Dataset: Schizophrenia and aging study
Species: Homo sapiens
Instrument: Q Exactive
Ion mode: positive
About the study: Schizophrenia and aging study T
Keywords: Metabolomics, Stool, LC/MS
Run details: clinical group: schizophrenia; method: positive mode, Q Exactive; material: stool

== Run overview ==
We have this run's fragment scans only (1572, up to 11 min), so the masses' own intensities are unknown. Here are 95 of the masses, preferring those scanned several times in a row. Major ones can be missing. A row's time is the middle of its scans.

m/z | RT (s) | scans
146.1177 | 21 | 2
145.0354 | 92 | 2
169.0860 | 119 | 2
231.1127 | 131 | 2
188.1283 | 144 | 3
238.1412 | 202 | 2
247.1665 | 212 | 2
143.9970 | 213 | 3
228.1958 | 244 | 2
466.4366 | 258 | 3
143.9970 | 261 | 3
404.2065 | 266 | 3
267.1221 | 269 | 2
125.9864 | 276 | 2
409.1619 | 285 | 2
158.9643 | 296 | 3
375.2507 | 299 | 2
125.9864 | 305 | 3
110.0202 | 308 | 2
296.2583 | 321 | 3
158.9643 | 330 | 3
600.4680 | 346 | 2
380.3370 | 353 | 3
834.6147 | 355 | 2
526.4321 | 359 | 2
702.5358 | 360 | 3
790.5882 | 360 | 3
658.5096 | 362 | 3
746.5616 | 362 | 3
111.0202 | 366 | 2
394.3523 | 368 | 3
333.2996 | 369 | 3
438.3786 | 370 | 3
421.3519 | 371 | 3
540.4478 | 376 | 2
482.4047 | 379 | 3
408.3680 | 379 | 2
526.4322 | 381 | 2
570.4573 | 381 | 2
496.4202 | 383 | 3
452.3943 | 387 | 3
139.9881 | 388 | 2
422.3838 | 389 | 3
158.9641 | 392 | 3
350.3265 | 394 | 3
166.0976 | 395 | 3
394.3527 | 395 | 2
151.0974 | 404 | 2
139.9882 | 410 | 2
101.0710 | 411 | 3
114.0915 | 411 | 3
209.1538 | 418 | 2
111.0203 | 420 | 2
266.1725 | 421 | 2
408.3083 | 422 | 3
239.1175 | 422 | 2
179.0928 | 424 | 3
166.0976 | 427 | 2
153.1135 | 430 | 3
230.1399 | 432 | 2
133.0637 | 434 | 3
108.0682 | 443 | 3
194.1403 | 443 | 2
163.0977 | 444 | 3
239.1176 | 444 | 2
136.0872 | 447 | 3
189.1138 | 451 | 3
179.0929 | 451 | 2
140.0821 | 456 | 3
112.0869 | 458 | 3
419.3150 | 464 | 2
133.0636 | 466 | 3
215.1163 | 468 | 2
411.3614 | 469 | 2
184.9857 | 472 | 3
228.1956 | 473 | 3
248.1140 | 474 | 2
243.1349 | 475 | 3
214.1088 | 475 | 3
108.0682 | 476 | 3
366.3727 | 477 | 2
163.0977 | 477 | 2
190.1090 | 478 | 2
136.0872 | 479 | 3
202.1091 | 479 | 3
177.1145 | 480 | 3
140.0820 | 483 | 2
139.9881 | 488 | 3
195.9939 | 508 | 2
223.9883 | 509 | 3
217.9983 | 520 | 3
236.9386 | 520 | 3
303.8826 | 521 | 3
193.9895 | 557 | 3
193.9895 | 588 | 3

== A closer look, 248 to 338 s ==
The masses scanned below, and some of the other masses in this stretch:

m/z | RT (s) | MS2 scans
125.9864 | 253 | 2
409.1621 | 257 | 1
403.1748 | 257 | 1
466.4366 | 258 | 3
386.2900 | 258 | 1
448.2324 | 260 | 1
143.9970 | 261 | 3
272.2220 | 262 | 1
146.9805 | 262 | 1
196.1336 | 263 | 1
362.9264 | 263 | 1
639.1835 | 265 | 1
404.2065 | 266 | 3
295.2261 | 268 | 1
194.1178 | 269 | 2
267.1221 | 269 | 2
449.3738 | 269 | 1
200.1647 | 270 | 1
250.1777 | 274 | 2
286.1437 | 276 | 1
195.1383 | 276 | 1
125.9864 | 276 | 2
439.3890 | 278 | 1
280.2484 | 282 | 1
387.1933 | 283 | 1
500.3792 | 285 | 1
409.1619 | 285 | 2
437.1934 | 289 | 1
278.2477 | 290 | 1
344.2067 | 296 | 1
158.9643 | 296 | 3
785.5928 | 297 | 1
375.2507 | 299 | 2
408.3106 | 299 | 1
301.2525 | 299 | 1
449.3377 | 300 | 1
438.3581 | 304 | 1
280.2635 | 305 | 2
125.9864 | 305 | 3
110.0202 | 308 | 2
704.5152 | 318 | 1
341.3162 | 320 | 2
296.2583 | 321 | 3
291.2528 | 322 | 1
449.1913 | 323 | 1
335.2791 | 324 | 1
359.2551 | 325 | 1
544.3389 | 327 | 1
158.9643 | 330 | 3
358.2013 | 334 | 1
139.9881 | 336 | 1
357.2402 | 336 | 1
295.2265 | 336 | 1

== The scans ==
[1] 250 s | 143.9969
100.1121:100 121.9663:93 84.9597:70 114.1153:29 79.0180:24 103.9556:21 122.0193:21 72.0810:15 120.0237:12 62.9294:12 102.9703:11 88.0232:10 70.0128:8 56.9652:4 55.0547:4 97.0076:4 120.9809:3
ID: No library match. No confident formula. Fragments with one fitting formula: 79.0180 C5H3O+.

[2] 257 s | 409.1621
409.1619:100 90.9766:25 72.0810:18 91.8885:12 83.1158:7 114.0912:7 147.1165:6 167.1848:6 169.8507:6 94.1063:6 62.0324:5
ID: Ion formula C22H26NaO6+; adduct and structure open. A better scan would help confirm this.

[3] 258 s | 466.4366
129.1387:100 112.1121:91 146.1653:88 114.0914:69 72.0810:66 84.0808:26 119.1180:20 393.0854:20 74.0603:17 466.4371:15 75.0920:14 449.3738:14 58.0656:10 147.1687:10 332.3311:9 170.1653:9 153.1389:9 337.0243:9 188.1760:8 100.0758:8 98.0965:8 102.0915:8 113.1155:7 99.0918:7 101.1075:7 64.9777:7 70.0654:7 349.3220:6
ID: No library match. Tentative formulas, best first: C28H56N3O2+, score 0.55. Top candidate: [M+H]+ of C28H55N3O2. If C28H56N3O2+: fragments: 349.3220 C22H41N2O+, 332.3311 C23H42N+, 188.1760 C9H22N3O+, 170.1653 C9H20N3+, 153.1389 C9H17N2+, 146.1653 C7H20N3+, 129.1387 C7H17N2+, 119.1180 C5H15N2O+, 114.0914 C6H12NO+, 112.1121 C7H14N+, 102.0915 C5H12NO+, 101.1075 C5H13N2+, 100.0758 C5H10NO+, 99.0918 C5H11N2+, 98.0965 C6H12N+, 84.0808 C5H10N+, 75.0920 C3H11N2+, 74.0603 C3H8NO+, 72.0810 C4H10N+, 70.0654 C4H8N+, 58.0656 C3H8N+.

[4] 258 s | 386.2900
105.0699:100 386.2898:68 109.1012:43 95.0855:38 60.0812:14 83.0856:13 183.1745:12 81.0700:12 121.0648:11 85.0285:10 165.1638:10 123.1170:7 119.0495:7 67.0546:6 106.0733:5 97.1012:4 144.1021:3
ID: Tentatively the lipid CAR 14:1;O (C21H39NO5, [M+H]+). Confidence 0.51.
Peak formulas, by exact mass:
386.2898 = C21H40NO5+ (precursor)
183.1745 = C12H23O+
165.1638 = C12H21+
123.1170 = C9H15+
121.0648 = C8H9O+
119.0495 = C8H7O+
109.1012 = C8H13+
105.0699 = C8H9+
97.1012 = C7H13+
95.0855 = C7H11+
85.0285 = C4H5O2+
83.0856 = C6H11+
81.0700 = C6H9+
67.0546 = C5H7+
60.0812 = C3H10N+

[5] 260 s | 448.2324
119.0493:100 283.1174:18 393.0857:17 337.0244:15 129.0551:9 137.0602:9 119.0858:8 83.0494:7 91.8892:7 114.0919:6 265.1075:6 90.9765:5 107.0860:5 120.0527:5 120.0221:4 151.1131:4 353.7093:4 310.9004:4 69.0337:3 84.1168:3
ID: Best ion formula, uncertain: C24H34NO7+. Confidence 0.64.
Peak formulas, by exact mass:
283.1174 = C14H19O6+
265.1075 = C14H17O5+
137.0602 = C8H9O2+
129.0551 = C6H9O3+
119.0858 = C9H11+
119.0493 = C8H7O+
107.0860 = C8H11+
83.0494 = C5H7O+

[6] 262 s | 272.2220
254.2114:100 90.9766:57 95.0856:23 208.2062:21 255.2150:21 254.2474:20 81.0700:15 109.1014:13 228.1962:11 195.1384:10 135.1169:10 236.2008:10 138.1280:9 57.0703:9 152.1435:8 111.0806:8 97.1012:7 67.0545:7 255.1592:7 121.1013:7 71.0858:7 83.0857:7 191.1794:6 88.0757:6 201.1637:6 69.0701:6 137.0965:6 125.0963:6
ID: Ion C15H30NO3+, likely [M+H]+ of C15H29NO3; structure open. Confidence 0.80.
Peak formulas, by exact mass:
254.2114 = C15H28NO2+ (loss of H2O)
236.2008 = C15H26NO+ (loss of 2 H2O)
228.1962 = C13H26NO2+ (loss of C2H4O)
208.2062 = C14H26N+ (loss of CH2O2 + H2O)
201.1637 = C15H21+
195.1384 = C12H19O2+
191.1794 = C14H23+
152.1435 = C10H18N+
138.1280 = C9H16N+
137.0965 = C9H13O+
135.1169 = C10H15+
125.0963 = C8H13O+
121.1013 = C9H13+
111.0806 = C7H11O+
109.1014 = C8H13+
97.1012 = C7H13+
95.0856 = C7H11+
88.0757 = C4H10NO+
83.0857 = C6H11+
81.0700 = C6H9+
71.0858 = C5H11+
69.0701 = C5H9+
67.0545 = C5H7+
57.0703 = C4H9+

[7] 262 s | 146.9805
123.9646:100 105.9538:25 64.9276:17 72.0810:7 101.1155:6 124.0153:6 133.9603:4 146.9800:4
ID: Likely inorganic or metal-containing ion. A better scan would help confirm this. Confidence 0.78.

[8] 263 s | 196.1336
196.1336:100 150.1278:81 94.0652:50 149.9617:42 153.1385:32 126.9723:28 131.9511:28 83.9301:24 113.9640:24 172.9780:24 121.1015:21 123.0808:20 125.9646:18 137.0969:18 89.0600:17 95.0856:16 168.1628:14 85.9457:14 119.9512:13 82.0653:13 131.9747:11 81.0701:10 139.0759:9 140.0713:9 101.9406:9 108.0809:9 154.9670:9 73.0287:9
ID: Best ion formula, uncertain: C11H18NO2+.

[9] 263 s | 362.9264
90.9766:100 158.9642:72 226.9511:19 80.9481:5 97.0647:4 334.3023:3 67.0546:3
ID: Likely salt cluster ion. Confidence 0.94.

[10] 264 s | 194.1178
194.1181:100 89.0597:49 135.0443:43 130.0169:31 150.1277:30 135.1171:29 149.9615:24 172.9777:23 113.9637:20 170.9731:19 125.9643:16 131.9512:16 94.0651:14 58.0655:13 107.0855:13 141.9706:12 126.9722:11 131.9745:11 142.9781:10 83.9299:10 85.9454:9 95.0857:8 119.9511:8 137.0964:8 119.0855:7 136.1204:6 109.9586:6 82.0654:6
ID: Best ion formula, uncertain: C11H16NO2+. A better scan would help confirm this.

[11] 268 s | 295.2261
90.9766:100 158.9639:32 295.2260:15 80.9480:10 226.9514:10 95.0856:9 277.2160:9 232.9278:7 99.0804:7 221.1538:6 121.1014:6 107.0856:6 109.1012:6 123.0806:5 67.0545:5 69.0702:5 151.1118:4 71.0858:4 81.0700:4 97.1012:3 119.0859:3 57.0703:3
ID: Ion C18H31O3+, likely [M+H]+ of C18H30O3; structure open. Much of the strong signal is not assigned to this ion.

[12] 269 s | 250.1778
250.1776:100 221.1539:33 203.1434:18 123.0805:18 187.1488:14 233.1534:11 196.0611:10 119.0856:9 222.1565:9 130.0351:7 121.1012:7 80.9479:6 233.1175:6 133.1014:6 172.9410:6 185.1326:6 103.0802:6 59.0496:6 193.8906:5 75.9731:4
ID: Ion formula C13H25NNaO2+; adduct and structure open. Another ion of the same compound would help confirm this.

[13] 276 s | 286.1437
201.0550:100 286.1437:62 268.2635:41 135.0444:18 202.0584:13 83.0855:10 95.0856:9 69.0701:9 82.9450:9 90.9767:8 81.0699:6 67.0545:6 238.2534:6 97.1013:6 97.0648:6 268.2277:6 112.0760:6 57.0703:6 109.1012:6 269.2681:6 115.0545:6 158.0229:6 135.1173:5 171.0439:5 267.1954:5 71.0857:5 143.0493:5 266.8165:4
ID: Ion formula C17H20NO3+; adduct and structure open. A better scan would help confirm this. Confidence 0.98.
Peak formulas, by exact mass:
286.1437 = C17H20NO3+ (precursor)
201.0550 = C12H9O3+ (loss of C5H11N)
171.0439 = C11H7O2+
143.0493 = C10H7O+
135.1173 = C10H15+
135.0444 = C8H7O2+
115.0545 = C9H7+
112.0760 = C6H10NO+
109.1012 = C8H13+
97.1013 = C7H13+
97.0648 = C6H9O+
95.0856 = C7H11+
83.0855 = C6H11+
81.0699 = C6H9+
71.0857 = C5H11+
69.0701 = C5H9+
67.0545 = C5H7+
57.0703 = C4H9+

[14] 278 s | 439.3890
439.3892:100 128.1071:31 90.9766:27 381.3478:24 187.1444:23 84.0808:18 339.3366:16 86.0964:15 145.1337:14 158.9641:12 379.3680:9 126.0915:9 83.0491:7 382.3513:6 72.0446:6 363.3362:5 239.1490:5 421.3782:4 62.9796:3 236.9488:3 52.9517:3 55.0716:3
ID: Best ion formula, uncertain: C26H51N2O3+. Confidence 0.84.
Peak formulas, by exact mass:
439.3892 = C26H51N2O3+ (precursor)
421.3782 = C26H49N2O2+ (loss of H2O)
381.3478 = C23H45N2O2+ (loss of C3H6O)
379.3680 = C24H47N2O+ (loss of C2H4O2)
363.3362 = C23H43N2O+ (loss of C3H8O2)
339.3366 = C21H43N2O+
187.1444 = C9H19N2O2+
145.1337 = C7H17N2O+
128.1071 = C7H14NO+
126.0915 = C7H12NO+
86.0964 = C5H12N+
84.0808 = C5H10N+
83.0491 = C5H7O+
72.0446 = C3H6NO+

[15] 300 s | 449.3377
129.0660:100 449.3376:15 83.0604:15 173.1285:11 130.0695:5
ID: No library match. Tentative formulas, best first: C26H45N2O4+, score 0.82. Top candidate: [M+H]+ of C26H44N2O4. If C26H45N2O4+: assigned ions: 173.1285 C8H17N2O2+, 129.0660 C5H9N2O2+, 83.0604 C4H7N2+.

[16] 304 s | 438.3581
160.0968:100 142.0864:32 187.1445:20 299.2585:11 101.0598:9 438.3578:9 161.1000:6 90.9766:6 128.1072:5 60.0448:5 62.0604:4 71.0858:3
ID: Ion C26H48NO4+, likely [M+H]+ of C26H47NO4; structure open. Confidence 0.70.
Peak formulas, by exact mass:
438.3578 = C26H48NO4+ (precursor)
299.2585 = C18H35O3+
160.0968 = C7H14NO3+
142.0864 = C7H12NO2+
128.1072 = C7H14NO+
101.0598 = C5H9O2+
62.0604 = C2H8NO+
60.0448 = C2H6NO+

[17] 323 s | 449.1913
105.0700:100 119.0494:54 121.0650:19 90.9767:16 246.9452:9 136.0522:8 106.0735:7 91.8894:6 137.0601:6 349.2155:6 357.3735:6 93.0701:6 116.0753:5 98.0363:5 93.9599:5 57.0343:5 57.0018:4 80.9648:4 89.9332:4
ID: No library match. Tentative formulas, best first: C22H29N2O8+, score 0.36. Fragments with one fitting formula: 137.0601 C8H9O2+, 121.0650 C8H9O+, 105.0700 C8H9+, 93.0701 C7H9+.

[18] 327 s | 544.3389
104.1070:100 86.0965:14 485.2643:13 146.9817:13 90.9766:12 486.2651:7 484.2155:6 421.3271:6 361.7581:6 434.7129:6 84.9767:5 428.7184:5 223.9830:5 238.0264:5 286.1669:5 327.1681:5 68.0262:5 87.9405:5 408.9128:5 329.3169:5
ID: Tentatively the lipid LPC 18:1 (C26H52NO7P, [M+Na]+). Confidence 0.63.
Peak formulas, by exact mass:
485.2643 = C23H43NaO7P+ (loss of C3H9N)
146.9817 = C2H5NaO4P+
104.1070 = C5H14NO+
86.0965 = C5H12N+

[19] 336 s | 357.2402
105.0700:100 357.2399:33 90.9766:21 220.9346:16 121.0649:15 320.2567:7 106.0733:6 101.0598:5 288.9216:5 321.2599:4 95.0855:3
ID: Best ion formula, uncertain: C21H34NaO3+. Possibly formed in the source. Confidence 0.63.
Peak formulas, by exact mass:
357.2399 = C21H34NaO3+ (precursor)
121.0649 = C8H9O+
105.0700 = C8H9+
101.0598 = C5H9O2+

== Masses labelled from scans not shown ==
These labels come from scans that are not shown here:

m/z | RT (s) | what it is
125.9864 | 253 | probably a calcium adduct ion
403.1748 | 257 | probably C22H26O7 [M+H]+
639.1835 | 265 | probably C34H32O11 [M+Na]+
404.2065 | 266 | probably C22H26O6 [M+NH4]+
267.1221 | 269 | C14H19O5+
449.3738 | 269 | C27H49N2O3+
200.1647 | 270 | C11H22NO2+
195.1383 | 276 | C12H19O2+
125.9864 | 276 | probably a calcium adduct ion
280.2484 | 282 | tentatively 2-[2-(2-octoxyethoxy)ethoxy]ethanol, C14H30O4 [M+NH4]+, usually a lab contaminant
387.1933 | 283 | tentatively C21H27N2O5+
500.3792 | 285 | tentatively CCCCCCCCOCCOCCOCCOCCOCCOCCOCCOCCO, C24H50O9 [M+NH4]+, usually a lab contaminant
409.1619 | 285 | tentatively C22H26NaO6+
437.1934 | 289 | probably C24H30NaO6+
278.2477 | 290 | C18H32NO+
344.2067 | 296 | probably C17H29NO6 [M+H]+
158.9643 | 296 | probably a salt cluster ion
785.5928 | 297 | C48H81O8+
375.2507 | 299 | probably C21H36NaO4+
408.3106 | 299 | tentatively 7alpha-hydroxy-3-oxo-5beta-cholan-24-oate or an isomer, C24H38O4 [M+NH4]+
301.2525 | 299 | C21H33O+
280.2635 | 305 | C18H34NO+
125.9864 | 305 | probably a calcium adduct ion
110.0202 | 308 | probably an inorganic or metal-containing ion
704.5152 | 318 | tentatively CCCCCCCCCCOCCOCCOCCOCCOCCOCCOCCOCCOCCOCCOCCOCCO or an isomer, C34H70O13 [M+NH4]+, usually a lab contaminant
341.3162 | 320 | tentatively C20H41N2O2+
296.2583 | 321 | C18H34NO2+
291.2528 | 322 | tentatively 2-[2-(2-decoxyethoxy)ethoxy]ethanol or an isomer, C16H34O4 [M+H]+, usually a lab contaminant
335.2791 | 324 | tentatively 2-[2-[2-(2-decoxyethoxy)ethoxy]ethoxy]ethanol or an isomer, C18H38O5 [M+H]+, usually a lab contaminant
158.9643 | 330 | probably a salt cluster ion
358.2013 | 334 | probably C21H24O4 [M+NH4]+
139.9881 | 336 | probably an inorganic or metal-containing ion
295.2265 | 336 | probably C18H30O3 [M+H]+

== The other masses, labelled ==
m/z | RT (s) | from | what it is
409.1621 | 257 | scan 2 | probably C22H26NaO6+
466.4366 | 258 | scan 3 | unlabelled
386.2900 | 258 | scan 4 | tentatively CAR 14:1;O, C21H39NO5 [M+H]+
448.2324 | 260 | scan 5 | tentatively C24H34NO7+
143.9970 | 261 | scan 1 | unlabelled
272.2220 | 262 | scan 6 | probably C15H29NO3 [M+H]+
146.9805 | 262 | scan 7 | probably an inorganic or metal-containing ion
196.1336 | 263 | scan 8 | tentatively C11H18NO2+
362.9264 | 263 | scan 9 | probably a salt cluster ion
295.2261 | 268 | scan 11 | probably C18H30O3 [M+H]+ (the spectrum may be mixed)
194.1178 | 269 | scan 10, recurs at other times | tentatively C11H16NO2+ (perhaps background, or a peak's tail)
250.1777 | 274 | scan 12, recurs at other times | probably C13H25NNaO2+ (perhaps background, or a peak's tail)
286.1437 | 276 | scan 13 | probably C17H20NO3+
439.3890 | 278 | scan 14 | tentatively C26H51N2O3+
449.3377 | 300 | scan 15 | unlabelled
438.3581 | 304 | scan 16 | probably C26H47NO4 [M+H]+
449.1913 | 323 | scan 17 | unlabelled
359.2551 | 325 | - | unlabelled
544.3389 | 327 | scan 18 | tentatively LPC 18:1, C26H52NO7P [M+Na]+
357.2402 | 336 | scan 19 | tentatively C21H34NaO3+